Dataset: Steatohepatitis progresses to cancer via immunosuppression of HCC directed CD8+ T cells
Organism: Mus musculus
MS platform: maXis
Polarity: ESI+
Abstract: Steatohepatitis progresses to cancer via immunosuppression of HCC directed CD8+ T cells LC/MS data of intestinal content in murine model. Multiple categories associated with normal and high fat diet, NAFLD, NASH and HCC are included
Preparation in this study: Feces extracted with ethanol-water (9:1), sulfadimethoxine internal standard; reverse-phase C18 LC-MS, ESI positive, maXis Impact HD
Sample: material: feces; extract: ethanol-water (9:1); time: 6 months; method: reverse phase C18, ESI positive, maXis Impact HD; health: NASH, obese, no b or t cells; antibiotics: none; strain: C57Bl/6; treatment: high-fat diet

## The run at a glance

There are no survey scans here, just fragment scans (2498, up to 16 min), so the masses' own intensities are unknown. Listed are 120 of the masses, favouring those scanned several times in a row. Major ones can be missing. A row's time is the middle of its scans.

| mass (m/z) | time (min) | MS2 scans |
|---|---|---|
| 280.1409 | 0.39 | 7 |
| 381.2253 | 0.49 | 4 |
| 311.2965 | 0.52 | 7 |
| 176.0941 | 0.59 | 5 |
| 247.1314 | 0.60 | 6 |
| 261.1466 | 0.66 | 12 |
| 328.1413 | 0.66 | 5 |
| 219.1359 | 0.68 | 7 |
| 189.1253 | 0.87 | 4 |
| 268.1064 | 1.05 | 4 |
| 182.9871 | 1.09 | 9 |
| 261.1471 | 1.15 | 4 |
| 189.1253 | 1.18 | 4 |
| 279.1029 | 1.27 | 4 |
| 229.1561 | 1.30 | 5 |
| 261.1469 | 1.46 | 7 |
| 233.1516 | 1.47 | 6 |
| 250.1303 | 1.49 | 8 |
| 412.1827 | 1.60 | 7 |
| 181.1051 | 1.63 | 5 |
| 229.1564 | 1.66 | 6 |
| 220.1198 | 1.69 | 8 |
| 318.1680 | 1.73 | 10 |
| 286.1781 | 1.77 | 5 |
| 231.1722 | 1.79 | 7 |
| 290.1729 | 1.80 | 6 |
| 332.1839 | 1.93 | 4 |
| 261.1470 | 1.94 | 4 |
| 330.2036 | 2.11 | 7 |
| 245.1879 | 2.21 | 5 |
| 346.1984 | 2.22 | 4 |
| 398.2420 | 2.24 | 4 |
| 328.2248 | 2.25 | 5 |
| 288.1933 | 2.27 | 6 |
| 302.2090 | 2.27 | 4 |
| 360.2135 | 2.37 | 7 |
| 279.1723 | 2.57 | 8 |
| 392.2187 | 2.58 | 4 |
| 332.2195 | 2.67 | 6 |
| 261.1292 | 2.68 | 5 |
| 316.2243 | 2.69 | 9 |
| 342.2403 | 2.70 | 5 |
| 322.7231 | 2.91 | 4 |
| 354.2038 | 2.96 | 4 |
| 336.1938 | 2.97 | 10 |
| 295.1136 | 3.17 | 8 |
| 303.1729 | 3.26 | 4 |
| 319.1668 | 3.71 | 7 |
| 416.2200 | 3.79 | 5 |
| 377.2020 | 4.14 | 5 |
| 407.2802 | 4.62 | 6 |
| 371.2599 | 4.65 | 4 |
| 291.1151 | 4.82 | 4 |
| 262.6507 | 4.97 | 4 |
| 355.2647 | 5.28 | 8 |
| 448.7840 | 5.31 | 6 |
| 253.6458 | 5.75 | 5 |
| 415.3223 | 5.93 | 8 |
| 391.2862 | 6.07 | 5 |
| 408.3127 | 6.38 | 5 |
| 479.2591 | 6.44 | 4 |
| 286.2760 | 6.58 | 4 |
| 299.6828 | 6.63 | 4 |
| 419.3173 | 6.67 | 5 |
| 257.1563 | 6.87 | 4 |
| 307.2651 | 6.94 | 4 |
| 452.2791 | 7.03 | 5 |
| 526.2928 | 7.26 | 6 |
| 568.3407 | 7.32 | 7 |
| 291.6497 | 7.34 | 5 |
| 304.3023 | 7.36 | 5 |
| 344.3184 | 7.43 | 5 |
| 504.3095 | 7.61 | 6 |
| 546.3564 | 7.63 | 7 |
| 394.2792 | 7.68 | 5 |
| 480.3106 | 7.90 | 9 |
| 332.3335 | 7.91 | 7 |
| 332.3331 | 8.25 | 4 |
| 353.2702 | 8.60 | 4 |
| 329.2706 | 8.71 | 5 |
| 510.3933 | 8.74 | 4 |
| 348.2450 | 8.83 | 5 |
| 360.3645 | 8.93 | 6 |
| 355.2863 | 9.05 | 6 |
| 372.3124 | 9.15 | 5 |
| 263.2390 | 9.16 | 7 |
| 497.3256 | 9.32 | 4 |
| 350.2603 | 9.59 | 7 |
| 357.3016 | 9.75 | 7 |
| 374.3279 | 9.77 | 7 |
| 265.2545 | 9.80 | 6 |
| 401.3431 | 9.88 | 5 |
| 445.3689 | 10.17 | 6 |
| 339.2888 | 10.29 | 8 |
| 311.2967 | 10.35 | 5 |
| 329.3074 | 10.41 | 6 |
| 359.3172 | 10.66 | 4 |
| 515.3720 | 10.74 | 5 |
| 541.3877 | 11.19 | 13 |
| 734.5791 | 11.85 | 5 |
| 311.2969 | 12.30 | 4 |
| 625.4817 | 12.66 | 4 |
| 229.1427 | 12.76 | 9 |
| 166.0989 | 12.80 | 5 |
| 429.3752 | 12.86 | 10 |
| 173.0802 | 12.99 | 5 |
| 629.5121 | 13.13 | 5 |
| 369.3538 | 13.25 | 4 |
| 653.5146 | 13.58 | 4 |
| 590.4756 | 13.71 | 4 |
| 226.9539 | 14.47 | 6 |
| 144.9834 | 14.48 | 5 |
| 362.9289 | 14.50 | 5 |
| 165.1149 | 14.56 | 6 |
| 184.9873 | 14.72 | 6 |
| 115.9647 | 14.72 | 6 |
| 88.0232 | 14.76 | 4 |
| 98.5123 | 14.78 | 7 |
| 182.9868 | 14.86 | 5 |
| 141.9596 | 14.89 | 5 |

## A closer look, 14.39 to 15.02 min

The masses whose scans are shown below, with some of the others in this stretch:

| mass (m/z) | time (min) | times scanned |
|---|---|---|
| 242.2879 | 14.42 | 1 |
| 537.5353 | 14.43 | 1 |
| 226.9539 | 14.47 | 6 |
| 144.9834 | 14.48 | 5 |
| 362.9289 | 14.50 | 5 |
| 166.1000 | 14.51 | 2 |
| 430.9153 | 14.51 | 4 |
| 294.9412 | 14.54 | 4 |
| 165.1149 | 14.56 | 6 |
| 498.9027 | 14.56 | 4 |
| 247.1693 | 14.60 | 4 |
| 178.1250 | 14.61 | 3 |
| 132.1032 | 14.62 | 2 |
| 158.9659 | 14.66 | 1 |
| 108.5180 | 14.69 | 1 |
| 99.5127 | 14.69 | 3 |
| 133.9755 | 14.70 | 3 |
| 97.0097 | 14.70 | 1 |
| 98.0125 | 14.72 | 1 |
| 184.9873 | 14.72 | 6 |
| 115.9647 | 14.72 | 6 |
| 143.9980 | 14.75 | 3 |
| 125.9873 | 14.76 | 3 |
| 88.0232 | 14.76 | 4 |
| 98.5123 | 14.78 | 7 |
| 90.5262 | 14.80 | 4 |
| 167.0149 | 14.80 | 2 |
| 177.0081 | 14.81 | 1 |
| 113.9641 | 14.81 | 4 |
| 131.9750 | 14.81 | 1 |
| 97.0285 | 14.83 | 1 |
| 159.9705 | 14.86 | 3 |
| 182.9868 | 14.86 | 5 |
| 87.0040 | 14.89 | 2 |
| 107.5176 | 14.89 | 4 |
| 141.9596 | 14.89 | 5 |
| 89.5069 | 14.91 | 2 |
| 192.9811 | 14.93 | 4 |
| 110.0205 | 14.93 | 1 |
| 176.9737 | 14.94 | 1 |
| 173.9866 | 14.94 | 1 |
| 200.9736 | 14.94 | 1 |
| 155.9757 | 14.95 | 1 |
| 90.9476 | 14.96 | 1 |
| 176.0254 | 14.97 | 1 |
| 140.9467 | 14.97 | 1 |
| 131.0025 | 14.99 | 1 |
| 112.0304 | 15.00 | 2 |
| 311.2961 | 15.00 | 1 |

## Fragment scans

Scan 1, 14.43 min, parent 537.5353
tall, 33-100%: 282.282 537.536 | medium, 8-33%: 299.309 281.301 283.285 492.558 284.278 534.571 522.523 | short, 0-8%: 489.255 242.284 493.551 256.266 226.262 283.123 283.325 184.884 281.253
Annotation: [M+H]+ of C34H68N2O2; a weak lead is N-[2-(hexadecanoylamino)ethyl]hexadecanamide, CCCCCCCCCCCCCCCC(=O)NCCNC(=O)CCCCCCCCCCCCCCC or something close to it. A better scan would help confirm this. (p = 0.58).
Fragment ions: 537.536: C34H69N2O2+ (precursor); 493.551: C33H69N2+ loss of CO2; 299.309: C18H39N2O+; 282.282: C18H36NO+; 256.266: C16H34NO+; 242.284: C16H36N+

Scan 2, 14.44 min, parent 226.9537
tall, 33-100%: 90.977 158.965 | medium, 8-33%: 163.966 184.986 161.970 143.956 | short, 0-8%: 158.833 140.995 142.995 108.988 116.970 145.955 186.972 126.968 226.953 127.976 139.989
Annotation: Reads as salt cluster ion. (p = 0.80)

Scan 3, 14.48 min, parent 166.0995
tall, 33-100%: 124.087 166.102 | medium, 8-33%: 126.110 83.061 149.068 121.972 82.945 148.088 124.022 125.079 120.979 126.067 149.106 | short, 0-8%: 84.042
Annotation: Losses from the precursor: H2O to 148.088. Low-mass fragments fit 83.061 C4H7N2+. Ranked ion formulas (unconfirmed): C8H12N3O+, score 0.18.

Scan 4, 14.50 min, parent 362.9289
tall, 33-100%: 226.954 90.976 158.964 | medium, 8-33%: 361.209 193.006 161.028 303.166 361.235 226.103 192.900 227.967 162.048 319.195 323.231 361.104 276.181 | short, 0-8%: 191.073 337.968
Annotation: Reads as salt cluster ion. (p = 0.80)

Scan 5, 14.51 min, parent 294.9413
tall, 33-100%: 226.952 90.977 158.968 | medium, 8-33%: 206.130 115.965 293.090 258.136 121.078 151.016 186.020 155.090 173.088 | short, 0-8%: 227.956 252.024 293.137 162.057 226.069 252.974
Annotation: Reads as salt cluster ion. (p = 0.80)

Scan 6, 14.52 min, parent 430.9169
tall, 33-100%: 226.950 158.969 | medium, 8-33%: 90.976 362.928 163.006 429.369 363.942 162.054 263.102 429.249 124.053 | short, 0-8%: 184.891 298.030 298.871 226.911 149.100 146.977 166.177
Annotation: Reads as salt cluster ion. A better scan would help confirm this. (p = 0.56)

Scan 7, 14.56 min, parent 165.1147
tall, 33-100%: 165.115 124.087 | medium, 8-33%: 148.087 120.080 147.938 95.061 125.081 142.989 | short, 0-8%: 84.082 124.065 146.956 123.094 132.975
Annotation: Tentative composition C8H13N4+. (p = 0.70).
Fragment ions: 165.115: C8H13N4+ (precursor); 148.087: C8H10N3+ loss of NH3; 124.087: C6H10N3+ loss of C2H3N; 95.061: C5H7N2+ loss of C3H6N2; 84.082: C5H10N+ loss of C3H3N3

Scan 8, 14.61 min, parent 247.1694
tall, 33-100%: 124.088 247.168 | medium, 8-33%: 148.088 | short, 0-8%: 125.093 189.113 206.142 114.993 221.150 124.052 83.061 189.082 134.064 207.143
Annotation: Tentative composition C12H19N6+. A better scan would help confirm this. (p = 0.58).
Fragment ions: 247.168: C12H19N6+ (precursor); 189.113: C10H13N4+ loss of C2H6N2; 148.088: C8H10N3+ loss of C4H9N3; 124.088: C6H10N3+ loss of C6H9N3

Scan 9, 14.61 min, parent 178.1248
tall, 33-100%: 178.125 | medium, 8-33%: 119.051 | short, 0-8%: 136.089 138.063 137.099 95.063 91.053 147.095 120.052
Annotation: Tentative composition C11H16NO+. A better scan would help confirm this. (p = 0.76).
Fragment ions: 178.125: C11H16NO+ (precursor); 119.051: C8H7O+ loss of C3H9N; 91.053: C7H7+ loss of C4H9NO

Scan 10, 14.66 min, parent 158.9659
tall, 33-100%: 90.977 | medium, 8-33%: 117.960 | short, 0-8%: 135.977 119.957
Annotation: Reads as salt cluster ion. (p = 0.80)

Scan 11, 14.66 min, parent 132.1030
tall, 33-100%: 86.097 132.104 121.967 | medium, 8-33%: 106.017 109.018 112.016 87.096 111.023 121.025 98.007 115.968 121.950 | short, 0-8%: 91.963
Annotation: Losses from the precursor: CH2O2 to 86.097. Low-mass fragments fit 86.097 C5H12N+.

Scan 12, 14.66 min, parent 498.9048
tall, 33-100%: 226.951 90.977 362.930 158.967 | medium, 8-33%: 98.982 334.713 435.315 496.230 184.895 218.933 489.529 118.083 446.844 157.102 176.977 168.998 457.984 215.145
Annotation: Reads as salt cluster ion. A better scan would help confirm this. (p = 0.50)

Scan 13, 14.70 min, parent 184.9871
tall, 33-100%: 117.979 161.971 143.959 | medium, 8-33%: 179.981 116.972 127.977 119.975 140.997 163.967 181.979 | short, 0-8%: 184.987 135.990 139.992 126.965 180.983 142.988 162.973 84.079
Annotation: Reads as inorganic or metal-containing ion. (p = 0.80)

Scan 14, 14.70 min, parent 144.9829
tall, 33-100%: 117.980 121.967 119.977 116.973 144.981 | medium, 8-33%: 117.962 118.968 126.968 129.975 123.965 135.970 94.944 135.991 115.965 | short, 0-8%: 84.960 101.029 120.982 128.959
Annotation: Reads as inorganic or metal-containing ion. (p = 0.80)

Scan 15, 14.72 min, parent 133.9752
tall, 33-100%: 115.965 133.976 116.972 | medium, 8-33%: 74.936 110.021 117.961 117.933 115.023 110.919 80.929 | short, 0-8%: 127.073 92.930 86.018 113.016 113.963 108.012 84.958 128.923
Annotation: Reads as inorganic or metal-containing ion. (p = 0.80)

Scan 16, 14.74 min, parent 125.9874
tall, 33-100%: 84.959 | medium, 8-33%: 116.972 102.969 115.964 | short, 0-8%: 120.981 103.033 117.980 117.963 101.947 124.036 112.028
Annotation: Reads as inorganic or metal-containing ion. (p = 0.80)

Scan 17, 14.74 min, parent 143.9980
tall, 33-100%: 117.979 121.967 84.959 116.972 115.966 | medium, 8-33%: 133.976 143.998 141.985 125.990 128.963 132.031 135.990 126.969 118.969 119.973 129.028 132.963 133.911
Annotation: Reads as inorganic or metal-containing ion. (p = 0.80)

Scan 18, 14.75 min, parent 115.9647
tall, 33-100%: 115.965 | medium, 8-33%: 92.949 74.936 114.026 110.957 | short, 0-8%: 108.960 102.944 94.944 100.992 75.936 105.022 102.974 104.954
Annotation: Reads as inorganic or metal-containing ion. A better scan would help confirm this. (p = 0.77)

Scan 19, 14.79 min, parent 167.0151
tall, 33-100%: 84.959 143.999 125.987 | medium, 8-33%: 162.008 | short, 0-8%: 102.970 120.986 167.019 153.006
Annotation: Probably not a sample metabolite as such: manganese adduct ion, MnC6H10NO+. (p = 0.63)

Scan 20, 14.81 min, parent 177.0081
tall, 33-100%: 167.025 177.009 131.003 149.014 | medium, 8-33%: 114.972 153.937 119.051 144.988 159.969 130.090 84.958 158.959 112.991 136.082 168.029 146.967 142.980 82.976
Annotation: Reads as metal adduct ion. A better scan would help confirm this. (p = 0.95)

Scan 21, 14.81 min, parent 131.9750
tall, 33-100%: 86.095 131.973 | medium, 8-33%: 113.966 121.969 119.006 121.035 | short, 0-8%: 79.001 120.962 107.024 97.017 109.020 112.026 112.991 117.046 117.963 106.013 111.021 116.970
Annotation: Probably not a sample metabolite as such: iron adduct ion, FeC2H6NO2+. A better scan would help confirm this. (p = 0.91)

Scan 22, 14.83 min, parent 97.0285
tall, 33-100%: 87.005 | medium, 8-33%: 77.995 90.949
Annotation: Tentative composition C5H5O2+. A better scan would help confirm this. Much of the strong signal is not assigned to this ion.

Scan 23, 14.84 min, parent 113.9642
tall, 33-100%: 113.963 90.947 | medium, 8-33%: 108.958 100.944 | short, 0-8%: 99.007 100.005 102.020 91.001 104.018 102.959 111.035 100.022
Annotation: Reads as inorganic or metal-containing ion. (p = 0.80)

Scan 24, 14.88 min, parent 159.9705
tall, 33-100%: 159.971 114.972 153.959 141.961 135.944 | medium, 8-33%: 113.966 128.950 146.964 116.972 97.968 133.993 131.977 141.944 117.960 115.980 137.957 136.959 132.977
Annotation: Reads as inorganic or metal-containing ion. (p = 0.80)

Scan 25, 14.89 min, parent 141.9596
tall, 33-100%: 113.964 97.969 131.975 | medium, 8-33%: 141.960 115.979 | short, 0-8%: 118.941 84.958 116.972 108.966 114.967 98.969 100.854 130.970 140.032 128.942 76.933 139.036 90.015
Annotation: Reads as inorganic or metal-containing ion. (p = 0.80)

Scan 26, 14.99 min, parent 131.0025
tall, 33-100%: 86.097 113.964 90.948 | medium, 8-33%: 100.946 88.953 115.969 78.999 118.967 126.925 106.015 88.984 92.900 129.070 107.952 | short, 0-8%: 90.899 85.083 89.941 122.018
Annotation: Unknown.

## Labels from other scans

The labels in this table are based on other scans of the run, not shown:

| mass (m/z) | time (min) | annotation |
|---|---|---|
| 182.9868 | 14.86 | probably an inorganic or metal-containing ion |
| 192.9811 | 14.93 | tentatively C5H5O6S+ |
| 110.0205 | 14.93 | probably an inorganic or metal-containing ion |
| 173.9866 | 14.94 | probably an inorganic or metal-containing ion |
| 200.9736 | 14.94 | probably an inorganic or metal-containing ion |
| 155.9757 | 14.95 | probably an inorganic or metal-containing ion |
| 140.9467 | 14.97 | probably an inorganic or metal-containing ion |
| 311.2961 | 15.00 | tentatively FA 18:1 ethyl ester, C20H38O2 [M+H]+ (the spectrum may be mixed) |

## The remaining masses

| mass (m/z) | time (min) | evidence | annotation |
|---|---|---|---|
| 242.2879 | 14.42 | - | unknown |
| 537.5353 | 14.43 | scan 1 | tentatively N-[2-(hexadecanoylamino)ethyl]hexadecanamide or an isomer, C34H68N2O2 [M+H]+, usually a lab contaminant |
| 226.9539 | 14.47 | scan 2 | probably a salt cluster ion |
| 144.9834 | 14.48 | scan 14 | probably an inorganic or metal-containing ion |
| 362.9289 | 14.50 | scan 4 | probably a salt cluster ion |
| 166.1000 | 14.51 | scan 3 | unknown |
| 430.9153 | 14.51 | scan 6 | probably a salt cluster ion |
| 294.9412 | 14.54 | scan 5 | probably a salt cluster ion |
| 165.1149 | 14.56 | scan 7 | tentatively C8H13N4+ |
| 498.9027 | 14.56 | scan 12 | probably a salt cluster ion |
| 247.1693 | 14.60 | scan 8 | tentatively C12H19N6+ |
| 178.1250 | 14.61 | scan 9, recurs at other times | tentatively C11H16NO+ (perhaps background, or a peak's tail) |
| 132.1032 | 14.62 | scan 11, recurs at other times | unknown (perhaps background, or a peak's tail) |
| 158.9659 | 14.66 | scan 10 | probably a salt cluster ion |
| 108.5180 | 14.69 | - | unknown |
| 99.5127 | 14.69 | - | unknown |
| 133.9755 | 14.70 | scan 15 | probably an inorganic or metal-containing ion |
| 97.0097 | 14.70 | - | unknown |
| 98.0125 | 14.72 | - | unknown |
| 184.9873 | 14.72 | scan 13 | probably an inorganic or metal-containing ion |
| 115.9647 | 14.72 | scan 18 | probably an inorganic or metal-containing ion |
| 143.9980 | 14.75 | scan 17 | probably an inorganic or metal-containing ion |
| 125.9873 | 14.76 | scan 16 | probably an inorganic or metal-containing ion |
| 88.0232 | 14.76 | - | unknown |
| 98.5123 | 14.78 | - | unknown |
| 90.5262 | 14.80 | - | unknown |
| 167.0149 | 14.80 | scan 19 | probably a manganese adduct ion |
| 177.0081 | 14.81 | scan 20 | probably a metal adduct ion |
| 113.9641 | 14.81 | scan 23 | probably an inorganic or metal-containing ion |
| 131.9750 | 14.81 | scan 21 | probably an iron adduct ion |
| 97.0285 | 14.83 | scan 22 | tentatively C5H5O2+ (the spectrum may be mixed) |
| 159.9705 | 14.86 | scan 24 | probably an inorganic or metal-containing ion |
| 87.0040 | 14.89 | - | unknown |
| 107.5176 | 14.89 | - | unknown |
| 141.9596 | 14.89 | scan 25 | probably an inorganic or metal-containing ion |
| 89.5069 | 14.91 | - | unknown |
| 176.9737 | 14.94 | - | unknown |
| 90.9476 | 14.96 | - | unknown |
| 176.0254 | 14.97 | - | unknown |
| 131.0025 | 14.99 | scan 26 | unknown |
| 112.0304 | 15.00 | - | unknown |